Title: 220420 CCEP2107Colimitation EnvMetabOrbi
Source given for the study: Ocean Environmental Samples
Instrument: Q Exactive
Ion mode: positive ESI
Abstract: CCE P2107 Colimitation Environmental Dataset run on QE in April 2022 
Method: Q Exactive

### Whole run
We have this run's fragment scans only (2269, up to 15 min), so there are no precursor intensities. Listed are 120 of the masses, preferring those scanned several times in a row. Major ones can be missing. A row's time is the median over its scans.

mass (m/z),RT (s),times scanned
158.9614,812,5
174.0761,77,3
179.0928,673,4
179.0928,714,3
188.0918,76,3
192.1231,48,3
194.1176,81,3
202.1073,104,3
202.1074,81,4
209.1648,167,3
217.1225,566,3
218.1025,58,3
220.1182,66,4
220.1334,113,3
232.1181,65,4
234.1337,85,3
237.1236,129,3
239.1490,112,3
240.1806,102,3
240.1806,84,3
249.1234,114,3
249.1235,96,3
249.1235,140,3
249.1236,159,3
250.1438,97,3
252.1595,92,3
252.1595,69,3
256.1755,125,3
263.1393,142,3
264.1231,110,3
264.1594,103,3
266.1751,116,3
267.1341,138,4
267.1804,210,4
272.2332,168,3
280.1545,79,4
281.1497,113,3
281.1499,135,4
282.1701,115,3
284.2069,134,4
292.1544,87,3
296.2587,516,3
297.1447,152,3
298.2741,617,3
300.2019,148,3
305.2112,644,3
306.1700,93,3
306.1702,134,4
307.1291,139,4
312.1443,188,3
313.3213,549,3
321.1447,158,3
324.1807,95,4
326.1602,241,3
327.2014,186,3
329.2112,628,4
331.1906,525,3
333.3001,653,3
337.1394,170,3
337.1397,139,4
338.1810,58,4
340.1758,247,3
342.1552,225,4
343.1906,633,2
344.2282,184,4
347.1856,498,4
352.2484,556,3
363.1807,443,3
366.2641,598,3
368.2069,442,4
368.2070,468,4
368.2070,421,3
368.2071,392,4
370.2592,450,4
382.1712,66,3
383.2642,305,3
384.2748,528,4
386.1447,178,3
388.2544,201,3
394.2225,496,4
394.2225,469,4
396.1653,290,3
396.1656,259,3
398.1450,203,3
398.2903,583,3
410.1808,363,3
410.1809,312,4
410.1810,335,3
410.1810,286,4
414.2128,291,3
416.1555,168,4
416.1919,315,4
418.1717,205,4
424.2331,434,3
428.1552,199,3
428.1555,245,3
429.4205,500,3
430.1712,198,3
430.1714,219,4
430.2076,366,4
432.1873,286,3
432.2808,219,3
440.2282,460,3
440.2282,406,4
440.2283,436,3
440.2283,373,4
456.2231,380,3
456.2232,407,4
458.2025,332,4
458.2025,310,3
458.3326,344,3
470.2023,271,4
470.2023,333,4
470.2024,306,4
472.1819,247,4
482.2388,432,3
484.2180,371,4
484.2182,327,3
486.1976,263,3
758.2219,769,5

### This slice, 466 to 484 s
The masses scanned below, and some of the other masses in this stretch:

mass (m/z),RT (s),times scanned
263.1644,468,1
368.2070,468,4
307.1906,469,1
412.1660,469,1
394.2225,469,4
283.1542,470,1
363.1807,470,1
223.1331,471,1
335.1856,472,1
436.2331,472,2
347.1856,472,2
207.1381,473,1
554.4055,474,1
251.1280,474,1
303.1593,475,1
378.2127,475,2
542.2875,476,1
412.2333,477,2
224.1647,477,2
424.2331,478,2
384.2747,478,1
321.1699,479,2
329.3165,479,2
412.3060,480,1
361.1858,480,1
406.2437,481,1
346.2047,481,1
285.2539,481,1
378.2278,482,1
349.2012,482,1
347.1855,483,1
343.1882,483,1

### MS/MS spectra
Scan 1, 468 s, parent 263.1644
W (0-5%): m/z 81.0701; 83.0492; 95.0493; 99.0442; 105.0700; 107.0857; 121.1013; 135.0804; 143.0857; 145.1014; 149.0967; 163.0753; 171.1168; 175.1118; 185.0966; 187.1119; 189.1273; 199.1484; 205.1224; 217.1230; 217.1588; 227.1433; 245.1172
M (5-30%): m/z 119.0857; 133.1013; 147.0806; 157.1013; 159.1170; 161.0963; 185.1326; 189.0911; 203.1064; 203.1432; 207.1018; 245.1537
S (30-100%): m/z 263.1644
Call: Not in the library, but it fragments like Damsin (C=C1C(=O)OC2C1CCC(C)C1CCC(=O)C12C) offset by +14.0157 = +CH2. Likely C16H22O3, observed as [M+H]+. The link is tentative.
Peak assignments:
- 263.1644 C16H23O3+ (precursor)
- 245.1537 C16H21O2+ loss of H2O
- 227.1433 C16H19O+ loss of 2 H2O
- 217.1588 C15H21O+ loss of CH2O2
- 205.1224 C13H17O2+ loss of C3H6O
- 203.1432 C14H19O+ loss of C2H4O2
- 203.1064 C13H15O2+ loss of C3H8O
- 199.1484 C15H19+ loss of CH2O2 + H2O
- 189.1273 C13H17O+ loss of C3H6O2
- 189.0911 C12H13O2+ loss of C4H10O
- 187.1119 C13H15O+ loss of C3H8O2
- 185.1326 C14H17+ loss of C2H6O3
- 185.0966 C13H13O+
- 175.1118 C12H15O+ loss of C4H8O2
- 171.1168 C13H15+ loss of C3H8O3
- 161.0963 C11H13O+ loss of C5H10O2
- 159.1170 C12H15+ loss of C4H8O3
- 157.1013 C12H13+ loss of C4H10O3
- 149.0967 C10H13O+ loss of C6H10O2
- 147.0806 C10H11O+ loss of C6H12O2
- 145.1014 C11H13+ loss of C5H10O3
- 143.0857 C11H11+ loss of C5H12O3
- 135.0804 C9H11O+ loss of C7H12O2
- 133.1013 C10H13+ loss of C6H10O3
- 121.1013 C9H13+ loss of C7H10O3
- 119.0857 C9H11+ loss of C7H12O3
- 107.0857 C8H11+ loss of C8H12O3
- 105.0700 C8H9+ loss of C8H14O3
- 81.0701 C6H9+ loss of C10H14O3

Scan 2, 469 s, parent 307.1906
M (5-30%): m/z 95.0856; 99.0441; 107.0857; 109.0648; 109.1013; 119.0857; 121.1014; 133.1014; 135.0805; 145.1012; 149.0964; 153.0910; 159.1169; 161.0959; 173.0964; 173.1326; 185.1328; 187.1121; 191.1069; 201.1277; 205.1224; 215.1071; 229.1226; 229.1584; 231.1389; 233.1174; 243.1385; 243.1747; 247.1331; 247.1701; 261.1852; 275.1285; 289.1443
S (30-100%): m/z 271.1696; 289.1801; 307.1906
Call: Ion formula C18H27O4+; adduct and structure open. Confidence 1.00.
Peak assignments:
- 307.1906 C18H27O4+ (precursor)
- 289.1801 C18H25O3+ loss of H2O
- 271.1696 C18H23O2+ loss of 2 H2O
- 261.1852 C17H25O2+ loss of CH2O2
- 247.1701 C16H23O2+ loss of C2H4O2
- 247.1331 C15H19O3+ loss of C3H8O
- 243.1747 C17H23O+ loss of CH2O2 + H2O
- 243.1385 C16H19O2+
- 233.1174 C14H17O3+ loss of C4H10O
- 231.1389 C15H19O2+ loss of C3H8O2
- 229.1584 C16H21O+ loss of C2H6O3
- 229.1226 C15H17O2+
- 205.1224 C13H17O2+ loss of C5H10O2
- 201.1277 C14H17O+ loss of C4H10O3
- 191.1069 C12H15O2+ loss of C6H12O2
- 187.1121 C13H15O+ loss of C5H12O3
- 185.1328 C14H17+ loss of C4H10O4
- 173.1326 C13H17+ loss of C5H10O4
- 173.0964 C12H13O+ loss of C6H14O3
- 161.0959 C11H13O+ loss of C7H14O3
- 159.1169 C12H15+ loss of C6H12O4
- 153.0910 C9H13O2+ loss of C9H14O2
- 149.0964 C10H13O+ loss of C8H14O3
- 145.1012 C11H13+ loss of C7H14O4
- 135.0805 C9H11O+ loss of C9H16O3
- 133.1014 C10H13+ loss of C8H14O4
- 121.1014 C9H13+ loss of C9H14O4
- 119.0857 C9H11+ loss of C9H16O4
- 109.1013 C8H13+ loss of C10H14O4
- 109.0648 C7H9O+ loss of C11H18O3
- 107.0857 C8H11+
- 99.0441 C5H7O2+
- 95.0856 C7H11+

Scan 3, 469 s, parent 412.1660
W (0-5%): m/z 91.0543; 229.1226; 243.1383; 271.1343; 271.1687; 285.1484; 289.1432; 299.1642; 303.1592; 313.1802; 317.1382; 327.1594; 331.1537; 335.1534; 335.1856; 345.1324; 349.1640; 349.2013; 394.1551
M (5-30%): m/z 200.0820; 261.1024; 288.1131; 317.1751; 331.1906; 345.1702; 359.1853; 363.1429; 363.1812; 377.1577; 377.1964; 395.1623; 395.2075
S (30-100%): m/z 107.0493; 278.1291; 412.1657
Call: Best structure, with high confidence: Coelenteramide, O=C(Cc1ccc(O)cc1)Nc1ncc(-c2ccc(O)cc2)nc1Cc1ccccc1 (C25H21N3O3, [M+H]+). Confidence 0.97.
Possible structures for C25H21N3O3 [M+H]+ (probability):
- Coelenteramide, O=C(Cc1ccc(O)cc1)Nc1ncc(-c2ccc(O)cc2)nc1Cc1ccccc1 (97%)
- none of these (3%)
Peak assignments:
- 412.1657 C25H22N3O3+ (precursor)
- 394.1551 C25H20N3O2+ loss of H2O
- 288.1131 C18H14N3O+ loss of C7H8O2
- 278.1291 C17H16N3O+ from *Nc1ncc(-c2ccc(O)cc2)nc1Cc1ccccc1
- 261.1024 C17H13N2O+ from *c1ncc(-c2ccc(O)cc2)nc1Cc1ccccc1
- 229.1226 C15H17O2+ loss of C10H5N3O
- 200.0820 C11H10N3O+
- 107.0493 C7H7O+ hydroxybenzyl
- 91.0543 C7H7+ benzyl/tropylium

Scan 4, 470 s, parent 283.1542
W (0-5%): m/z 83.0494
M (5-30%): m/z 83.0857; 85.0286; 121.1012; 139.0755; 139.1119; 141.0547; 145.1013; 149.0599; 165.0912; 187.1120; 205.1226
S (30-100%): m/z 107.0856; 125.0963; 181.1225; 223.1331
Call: Ion formula C15H23O5+; adduct and structure open. Confidence 1.00.
Peak assignments:
- 223.1331 C13H19O3+ loss of C2H4O2
- 205.1226 C13H17O2+ loss of C2H6O3
- 187.1120 C13H15O+
- 181.1225 C11H17O2+ loss of C4H6O3
- 165.0912 C10H13O2+ loss of C5H10O3
- 149.0599 C9H9O2+ loss of C6H14O3
- 145.1013 C11H13+ loss of C4H10O5
- 141.0547 C7H9O3+ loss of C8H14O2
- 139.1119 C9H15O+ loss of C6H8O4
- 139.0755 C8H11O2+ loss of C7H12O3
- 125.0963 C8H13O+ loss of C7H10O4
- 121.1012 C9H13+ loss of C6H10O5
- 107.0856 C8H11+ loss of C7H12O5
- 85.0286 C4H5O2+ loss of C11H18O3
- 83.0857 C6H11+
- 83.0494 C5H7O+

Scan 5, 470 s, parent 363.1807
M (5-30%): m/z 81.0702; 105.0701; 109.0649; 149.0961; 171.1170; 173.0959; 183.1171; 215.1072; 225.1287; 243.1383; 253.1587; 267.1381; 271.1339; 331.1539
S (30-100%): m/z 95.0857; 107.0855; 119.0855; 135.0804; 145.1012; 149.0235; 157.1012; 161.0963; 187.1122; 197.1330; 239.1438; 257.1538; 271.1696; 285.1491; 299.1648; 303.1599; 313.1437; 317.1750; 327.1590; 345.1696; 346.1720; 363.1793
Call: Ion formula C20H27O6+; adduct and structure open. Confidence 1.00.
Peak assignments:
- 363.1793 C20H27O6+ (precursor)
- 345.1696 C20H25O5+ loss of H2O
- 331.1539 C19H23O5+ loss of CH4O
- 327.1590 C20H23O4+ loss of 2 H2O
- 317.1750 C19H25O4+ loss of CH2O2
- 313.1437 C19H21O4+
- 303.1599 C18H23O4+ loss of C2H4O2
- 299.1648 C19H23O3+ loss of CH2O2 + H2O
- 285.1491 C18H21O3+ loss of C2H6O3
- 271.1696 C18H23O2+ loss of C2H4O4
- 271.1339 C17H19O3+ loss of C3H8O3
- 267.1381 C18H19O2+
- 257.1538 C17H21O2+ loss of C3H6O4
- 253.1587 C18H21O+ loss of C2H6O5
- 243.1383 C16H19O2+ loss of C4H8O4
- 239.1438 C17H19O+ loss of C3H8O5
- 215.1072 C14H15O2+ loss of C6H12O4
- 197.1330 C15H17+ loss of C5H10O6
- 187.1122 C13H15O+ loss of C7H12O5
- 183.1171 C14H15+ loss of C6H12O6
- 173.0959 C12H13O+ loss of C8H14O5
- 171.1170 C13H15+ loss of C7H12O6
- 161.0963 C11H13O+
- 157.1012 C12H13+
- 149.0961 C10H13O+
- 149.0235 C8H5O3+
- 145.1012 C11H13+
- 135.0804 C9H11O+
- 119.0855 C9H11+
- 109.0649 C7H9O+
- 107.0855 C8H11+
- 105.0701 C8H9+
- 95.0857 C7H11+
- 81.0702 C6H9+

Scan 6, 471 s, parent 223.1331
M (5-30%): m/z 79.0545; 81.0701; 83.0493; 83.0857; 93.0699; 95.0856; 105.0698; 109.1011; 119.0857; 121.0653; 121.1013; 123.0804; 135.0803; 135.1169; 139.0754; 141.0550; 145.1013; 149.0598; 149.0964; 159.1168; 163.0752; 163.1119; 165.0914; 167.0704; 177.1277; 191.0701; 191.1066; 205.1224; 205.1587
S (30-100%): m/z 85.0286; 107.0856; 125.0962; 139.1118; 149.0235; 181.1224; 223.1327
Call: Ion formula C13H19O3+; adduct and structure open. Confidence 1.00.
Peak assignments:
- 223.1327 C13H19O3+ (precursor)
- 205.1224 C13H17O2+ loss of H2O
- 191.1066 C12H15O2+ loss of CH4O
- 181.1224 C11H17O2+ loss of C2H2O
- 177.1277 C12H17O+ loss of CH2O2
- 167.0704 C9H11O3+ loss of C4H8
- 165.0914 C10H13O2+ loss of C3H6O
- 163.1119 C11H15O+ loss of C2H4O2
- 163.0752 C10H11O2+ loss of C3H8O
- 159.1168 C12H15+ loss of CH2O2 + H2O
- 149.0964 C10H13O+ loss of C3H6O2
- 149.0598 C9H9O2+ loss of C4H10O
- 145.1013 C11H13+ loss of C2H6O3
- 141.0550 C7H9O3+ loss of C6H10
- 139.1118 C9H15O+ loss of C4H4O2
- 139.0754 C8H11O2+ loss of C5H8O
- 135.1169 C10H15+ loss of C3H4O3
- 135.0803 C9H11O+ loss of C4H8O2
- 125.0962 C8H13O+ loss of C5H6O2
- 123.0804 C8H11O+ loss of C5H8O2
- 121.1013 C9H13+ loss of C4H6O3
- 121.0653 C8H9O+ loss of C5H10O2
- 119.0857 C9H11+ loss of C4H8O3
- 109.1011 C8H13+ loss of C5H6O3
- 107.0856 C8H11+ loss of C5H8O3
- 105.0698 C8H9+ loss of C5H10O3
- 95.0856 C7H11+ loss of C6H8O3
- 93.0699 C7H9+ loss of C6H10O3
- 85.0286 C4H5O2+ loss of C9H14O
- 83.0857 C6H11+ loss of C7H8O3
- 83.0493 C5H7O+ loss of C8H12O2
- 81.0701 C6H9+ loss of C7H10O3
- 79.0545 C6H7+ loss of C7H12O3

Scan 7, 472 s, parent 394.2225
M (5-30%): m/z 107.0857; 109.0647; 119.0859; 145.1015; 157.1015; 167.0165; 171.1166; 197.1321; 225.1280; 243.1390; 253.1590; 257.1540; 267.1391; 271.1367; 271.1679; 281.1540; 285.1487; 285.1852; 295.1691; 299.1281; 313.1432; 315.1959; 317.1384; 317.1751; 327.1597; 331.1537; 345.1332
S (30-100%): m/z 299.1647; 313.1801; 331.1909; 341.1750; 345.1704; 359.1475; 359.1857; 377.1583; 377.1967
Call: C21H32NO6+; most likely C21H28O6 as [M+NH4]+. No structure assigned. Confidence 0.99.
Peak assignments:
- 377.1967 C21H29O6+ loss of NH3
- 359.1857 C21H27O5+ loss of H2O + NH3
- 345.1704 C20H25O5+
- 341.1750 C21H25O4+ loss of 2 H2O + NH3
- 331.1909 C20H27O4+ loss of CH5NO2
- 331.1537 C19H23O5+
- 327.1597 C20H23O4+
- 317.1751 C19H25O4+ loss of C2H7NO2
- 317.1384 C18H21O5+
- 315.1959 C20H27O3+ loss of CH5NO3
- 313.1801 C20H25O3+
- 313.1432 C19H21O4+
- 299.1647 C19H23O3+
- 299.1281 C18H19O4+
- 295.1691 C20H23O2+
- 285.1852 C19H25O2+ loss of C2H7NO4
- 285.1487 C18H21O3+
- 281.1540 C19H21O2+
- 267.1391 C18H19O2+
- 257.1540 C17H21O2+ loss of C4H11NO4
- 253.1590 C18H21O+
- 243.1390 C16H19O2+ loss of C5H13NO4
- 197.1321 C15H17+ loss of C6H15NO6
- 171.1166 C13H15+
- 157.1015 C12H13+
- 145.1015 C11H13+
- 119.0859 C9H11+
- 109.0647 C7H9O+
- 107.0857 C8H11+

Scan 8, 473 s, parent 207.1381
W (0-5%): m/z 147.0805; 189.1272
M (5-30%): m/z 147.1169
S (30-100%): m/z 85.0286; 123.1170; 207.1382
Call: Ion formula C13H19O2+; adduct and structure open. Confidence 1.00.
Peak assignments:
- 207.1382 C13H19O2+ (precursor)
- 189.1272 C13H17O+ loss of H2O
- 147.1169 C11H15+ loss of C2H4O2
- 147.0805 C10H11O+ loss of C3H8O
- 123.1170 C9H15+ loss of C4H4O2
- 85.0286 C4H5O2+ loss of C9H14

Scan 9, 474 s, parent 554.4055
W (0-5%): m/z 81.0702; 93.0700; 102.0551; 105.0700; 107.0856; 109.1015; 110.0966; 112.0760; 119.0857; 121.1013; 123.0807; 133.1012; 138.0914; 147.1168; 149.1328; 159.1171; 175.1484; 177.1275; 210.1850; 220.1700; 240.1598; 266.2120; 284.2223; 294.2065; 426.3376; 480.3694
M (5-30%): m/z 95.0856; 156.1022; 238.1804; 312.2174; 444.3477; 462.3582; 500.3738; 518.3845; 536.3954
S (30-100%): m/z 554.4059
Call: C31H56NO7+; most likely C31H55NO7 as [M+H]+. No structure assigned. Confidence 0.89.
Peak assignments:
- 554.4059 C31H56NO7+ (precursor)
- 536.3954 C31H54NO6+ loss of H2O
- 518.3845 C31H52NO5+ loss of 2 H2O
- 500.3738 C31H50NO4+ loss of 3 H2O
- 480.3694 C28H50NO5+ loss of C3H6O2
- 462.3582 C28H48NO4+ loss of C3H8O3
- 444.3477 C28H46NO3+
- 426.3376 C28H44NO2+
- 312.2174 C17H30NO4+
- 294.2065 C17H28NO3+
- 284.2223 C16H30NO3+
- 266.2120 C16H28NO2+
- 240.1598 C13H22NO3+
- 238.1804 C14H24NO2+
- 220.1700 C14H22NO+
- 210.1850 C13H24NO+
- 177.1275 C12H17O+
- 175.1484 C13H19+
- 159.1171 C12H15+
- 156.1022 C8H14NO2+
- 149.1328 C11H17+
- 147.1168 C11H15+
- 138.0914 C8H12NO+
- 133.1012 C10H13+
- 123.0807 C8H11O+
- 121.1013 C9H13+
- 119.0857 C9H11+
- 112.0760 C6H10NO+
- 110.0966 C7H12N+
- 109.1015 C8H13+
- 107.0856 C8H11+
- 105.0700 C8H9+
- 102.0551 C4H8NO2+
- 95.0856 C7H11+
- 93.0700 C7H9+
- 81.0702 C6H9+

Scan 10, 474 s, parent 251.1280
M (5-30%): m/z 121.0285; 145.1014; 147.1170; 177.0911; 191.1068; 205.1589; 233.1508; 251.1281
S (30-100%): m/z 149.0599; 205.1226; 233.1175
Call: C14H19O4+; most likely C14H18O4 as [M+H]+. No structure assigned. Confidence 0.98. Class: Organooxygen compounds.
Possible structures for C14H18O4 [M+H]+ (probability):
- 5-(4-ethoxyphenyl)-3-methyl-5-oxopentanoic acid, CCOc1ccc(C(=O)CC(C)CC(=O)O)cc1 (22%)
- 6-(4-ethoxyphenyl)-6-oxohexanoic acid, CCOc1ccc(C(=O)CCCCC(=O)O)cc1 (17%)
- none of these (61%)
Peak assignments:
- 251.1281 C14H19O4+ (precursor)
- 233.1175 C14H17O3+ loss of H2O
- 205.1226 C13H17O2+ loss of CH2O2
- 191.1068 C12H15O2+ loss of C2H4O2
- 177.0911 C11H13O2+ loss of C3H6O2
- 149.0599 C9H9O2+ loss of C5H10O2
- 147.1170 C11H15+ loss of C3H4O4
- 145.1014 C11H13+ loss of C3H6O4
- 121.0285 C7H5O2+ loss of C7H14O2

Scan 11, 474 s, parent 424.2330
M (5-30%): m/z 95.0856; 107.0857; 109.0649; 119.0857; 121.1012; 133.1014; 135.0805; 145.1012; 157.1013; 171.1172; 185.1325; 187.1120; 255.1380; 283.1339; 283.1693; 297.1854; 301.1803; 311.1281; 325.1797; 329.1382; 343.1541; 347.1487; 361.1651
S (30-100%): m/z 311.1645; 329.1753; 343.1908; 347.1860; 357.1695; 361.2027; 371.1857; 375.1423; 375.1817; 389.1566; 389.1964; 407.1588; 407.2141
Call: C22H34NO7+; most likely C22H30O7 as [M+NH4]+. No structure assigned. Confidence 0.95.
Peak assignments:
- 389.1964 C22H29O6+ loss of H2O + NH3
- 371.1857 C22H27O5+ loss of 2 H2O + NH3
- 361.1651 C20H25O6+
- 357.1695 C21H25O5+
- 347.1860 C20H27O5+ loss of C2H7NO2
- 347.1487 C19H23O6+
- 343.1908 C21H27O4+
- 343.1541 C20H23O5+
- 329.1753 C20H25O4+
- 329.1382 C19H21O5+
- 325.1797 C21H25O3+
- 311.1645 C20H23O3+
- 311.1281 C19H19O4+
- 301.1803 C19H25O3+ loss of C3H9NO4
- 297.1854 C20H25O2+
- 283.1693 C19H23O2+
- 187.1120 C13H15O+
- 185.1325 C14H17+
- 171.1172 C13H15+
- 157.1013 C12H13+
- 145.1012 C11H13+
- 135.0805 C9H11O+
- 133.1014 C10H13+
- 121.1012 C9H13+
- 119.0857 C9H11+
- 109.0649 C7H9O+
- 107.0857 C8H11+
- 95.0856 C7H11+

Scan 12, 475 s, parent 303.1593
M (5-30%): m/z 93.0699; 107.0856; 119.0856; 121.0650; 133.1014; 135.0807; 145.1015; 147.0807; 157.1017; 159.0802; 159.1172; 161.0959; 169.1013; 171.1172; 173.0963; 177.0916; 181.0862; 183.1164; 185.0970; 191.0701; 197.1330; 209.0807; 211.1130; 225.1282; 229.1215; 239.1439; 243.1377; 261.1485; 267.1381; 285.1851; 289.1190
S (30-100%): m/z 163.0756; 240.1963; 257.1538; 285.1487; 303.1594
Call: Ion formula C18H23O4+; adduct and structure open. Confidence 1.00.
Peak assignments:
- 303.1594 C18H23O4+ (precursor)
- 285.1487 C18H21O3+ loss of H2O
- 267.1381 C18H19O2+ loss of 2 H2O
- 261.1485 C16H21O3+ loss of C2H2O
- 257.1538 C17H21O2+ loss of CH2O2
- 243.1377 C16H19O2+ loss of C2H4O2
- 239.1439 C17H19O+ loss of CH2O2 + H2O
- 229.1215 C15H17O2+ loss of C3H6O2
- 225.1282 C16H17O+ loss of C2H6O3
- 209.0807 C11H13O4+ loss of C7H10
- 197.1330 C15H17+ loss of C3H6O4
- 191.0701 C11H11O3+ loss of C7H12O
- 185.0970 C13H13O+ loss of C5H10O3
- 183.1164 C14H15+ loss of C4H8O4
- 181.0862 C10H13O3+ loss of C8H10O
- 177.0916 C11H13O2+ loss of C7H10O2
- 173.0963 C12H13O+ loss of C6H10O3
- 171.1172 C13H15+ loss of C5H8O4
- 169.1013 C13H13+ loss of C5H10O4
- 163.0756 C10H11O2+ loss of C8H12O2
- 161.0959 C11H13O+ loss of C7H10O3
- 159.1172 C12H15+ loss of C6H8O4
- 159.0802 C11H11O+ loss of C7H12O3
- 157.1017 C12H13+ loss of C6H10O4
- 147.0807 C10H11O+ loss of C8H12O3
- 145.1015 C11H13+ loss of C7H10O4
- 135.0807 C9H11O+ loss of C9H12O3
- 133.1014 C10H13+ loss of C8H10O4
- 121.0650 C8H9O+ loss of C10H14O3
- 119.0856 C9H11+ loss of C9H12O4
- 107.0856 C8H11+ loss of C10H12O4
- 93.0699 C7H9+

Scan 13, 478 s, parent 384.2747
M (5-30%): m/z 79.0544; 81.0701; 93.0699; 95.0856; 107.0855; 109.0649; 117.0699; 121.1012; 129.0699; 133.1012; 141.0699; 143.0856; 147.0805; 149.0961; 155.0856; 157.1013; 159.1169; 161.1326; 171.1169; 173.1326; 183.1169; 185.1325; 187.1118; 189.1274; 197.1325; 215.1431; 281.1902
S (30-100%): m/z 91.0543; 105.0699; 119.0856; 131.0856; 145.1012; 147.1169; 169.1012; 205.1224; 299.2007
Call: C21H38NO5+; most likely C21H34O5 as [M+NH4]+. No structure assigned. Confidence 0.99.
Peak assignments:
- 299.2007 C20H27O2+
- 281.1902 C20H25O+
- 205.1224 C13H17O2+
- 197.1325 C15H17+
- 189.1274 C13H17O+
- 187.1118 C13H15O+
- 185.1325 C14H17+
- 183.1169 C14H15+
- 173.1326 C13H17+
- 171.1169 C13H15+
- 169.1012 C13H13+
- 161.1326 C12H17+
- 159.1169 C12H15+
- 157.1013 C12H13+
- 155.0856 C12H11+
- 149.0961 C10H13O+
- 147.1169 C11H15+
- 147.0805 C10H11O+
- 145.1012 C11H13+
- 143.0856 C11H11+
- 141.0699 C11H9+
- 133.1012 C10H13+
- 131.0856 C10H11+
- 129.0699 C10H9+
- 121.1012 C9H13+
- 119.0856 C9H11+
- 117.0699 C9H9+
- 109.0649 C7H9O+
- 107.0855 C8H11+
- 105.0699 C8H9+
- 95.0856 C7H11+
- 93.0699 C7H9+
- 91.0543 C7H7+
- 81.0701 C6H9+
- 79.0544 C6H7+

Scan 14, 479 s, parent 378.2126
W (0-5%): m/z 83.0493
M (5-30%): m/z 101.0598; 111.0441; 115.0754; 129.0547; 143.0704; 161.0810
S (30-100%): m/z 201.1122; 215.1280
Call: C17H32NO8+; most likely C17H28O8 as [M+NH4]+. No structure assigned. Confidence 1.00.
Peak assignments:
- 215.1280 C11H19O4+ loss of C6H13NO4
- 201.1122 C10H17O4+ loss of C7H15NO4
- 161.0810 C7H13O4+
- 143.0704 C7H11O3+
- 129.0547 C6H9O3+
- 115.0754 C6H11O2+
- 111.0441 C6H7O2+
- 101.0598 C5H9O2+
- 83.0493 C5H7O+

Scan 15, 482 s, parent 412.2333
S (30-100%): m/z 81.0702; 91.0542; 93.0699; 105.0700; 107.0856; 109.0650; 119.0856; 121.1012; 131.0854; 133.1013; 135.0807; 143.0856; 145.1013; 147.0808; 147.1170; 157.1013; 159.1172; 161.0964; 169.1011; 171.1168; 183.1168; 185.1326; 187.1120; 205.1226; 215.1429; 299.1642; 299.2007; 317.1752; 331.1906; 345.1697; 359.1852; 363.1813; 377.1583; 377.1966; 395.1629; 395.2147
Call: Tentative composition C21H34NO7+. Confidence 0.90.
Peak assignments:
- 377.1966 C21H29O6+ loss of H2O + NH3
- 363.1813 C20H27O6+
- 359.1852 C21H27O5+ loss of 2 H2O + NH3
- 345.1697 C20H25O5+
- 331.1906 C20H27O4+
- 317.1752 C19H25O4+
- 299.2007 C20H27O2+
- 299.1642 C19H23O3+
- 215.1429 C15H19O+ loss of C6H15NO6
- 205.1226 C13H17O2+
- 187.1120 C13H15O+
- 185.1326 C14H17+
- 183.1168 C14H15+
- 171.1168 C13H15+
- 169.1011 C13H13+
- 161.0964 C11H13O+
- 159.1172 C12H15+
- 157.1013 C12H13+
- 147.1170 C11H15+
- 147.0808 C10H11O+
- 145.1013 C11H13+
- 143.0856 C11H11+
- 135.0807 C9H11O+
- 133.1013 C10H13+
- 131.0854 C10H11+
- 121.1012 C9H13+
- 119.0856 C9H11+
- 109.0650 C7H9O+
- 107.0856 C8H11+
- 105.0700 C8H9+
- 93.0699 C7H9+
- 91.0542 C7H7+
- 81.0702 C6H9+

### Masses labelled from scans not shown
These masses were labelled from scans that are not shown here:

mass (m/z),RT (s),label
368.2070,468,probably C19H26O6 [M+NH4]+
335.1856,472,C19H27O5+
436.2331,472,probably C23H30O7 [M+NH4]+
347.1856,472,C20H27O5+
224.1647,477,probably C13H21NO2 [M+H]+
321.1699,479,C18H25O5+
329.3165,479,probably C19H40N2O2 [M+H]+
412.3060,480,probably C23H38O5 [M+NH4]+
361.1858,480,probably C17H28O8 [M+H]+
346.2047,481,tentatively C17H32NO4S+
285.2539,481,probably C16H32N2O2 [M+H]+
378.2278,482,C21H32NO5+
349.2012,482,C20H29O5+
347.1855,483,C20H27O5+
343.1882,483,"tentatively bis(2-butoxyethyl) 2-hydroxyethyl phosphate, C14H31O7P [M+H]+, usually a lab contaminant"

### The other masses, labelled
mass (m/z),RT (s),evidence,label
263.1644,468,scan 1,probably C16H22O3 [M+H]+
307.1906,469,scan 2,C18H27O4+
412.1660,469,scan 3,"Coelenteramide, C25H21N3O3 [M+H]+"
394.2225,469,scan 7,probably C21H28O6 [M+NH4]+
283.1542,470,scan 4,C15H23O5+
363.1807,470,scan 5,C20H27O6+
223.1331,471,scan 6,C13H19O3+
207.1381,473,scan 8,C13H19O2+
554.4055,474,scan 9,probably C31H55NO7 [M+H]+
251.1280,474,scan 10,probably C14H18O4 [M+H]+
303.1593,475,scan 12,C18H23O4+
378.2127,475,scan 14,probably C17H28O8 [M+NH4]+
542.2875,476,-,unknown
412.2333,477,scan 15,tentatively C21H34NO7+
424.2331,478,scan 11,probably C22H30O7 [M+NH4]+
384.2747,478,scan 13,probably C21H34O5 [M+NH4]+
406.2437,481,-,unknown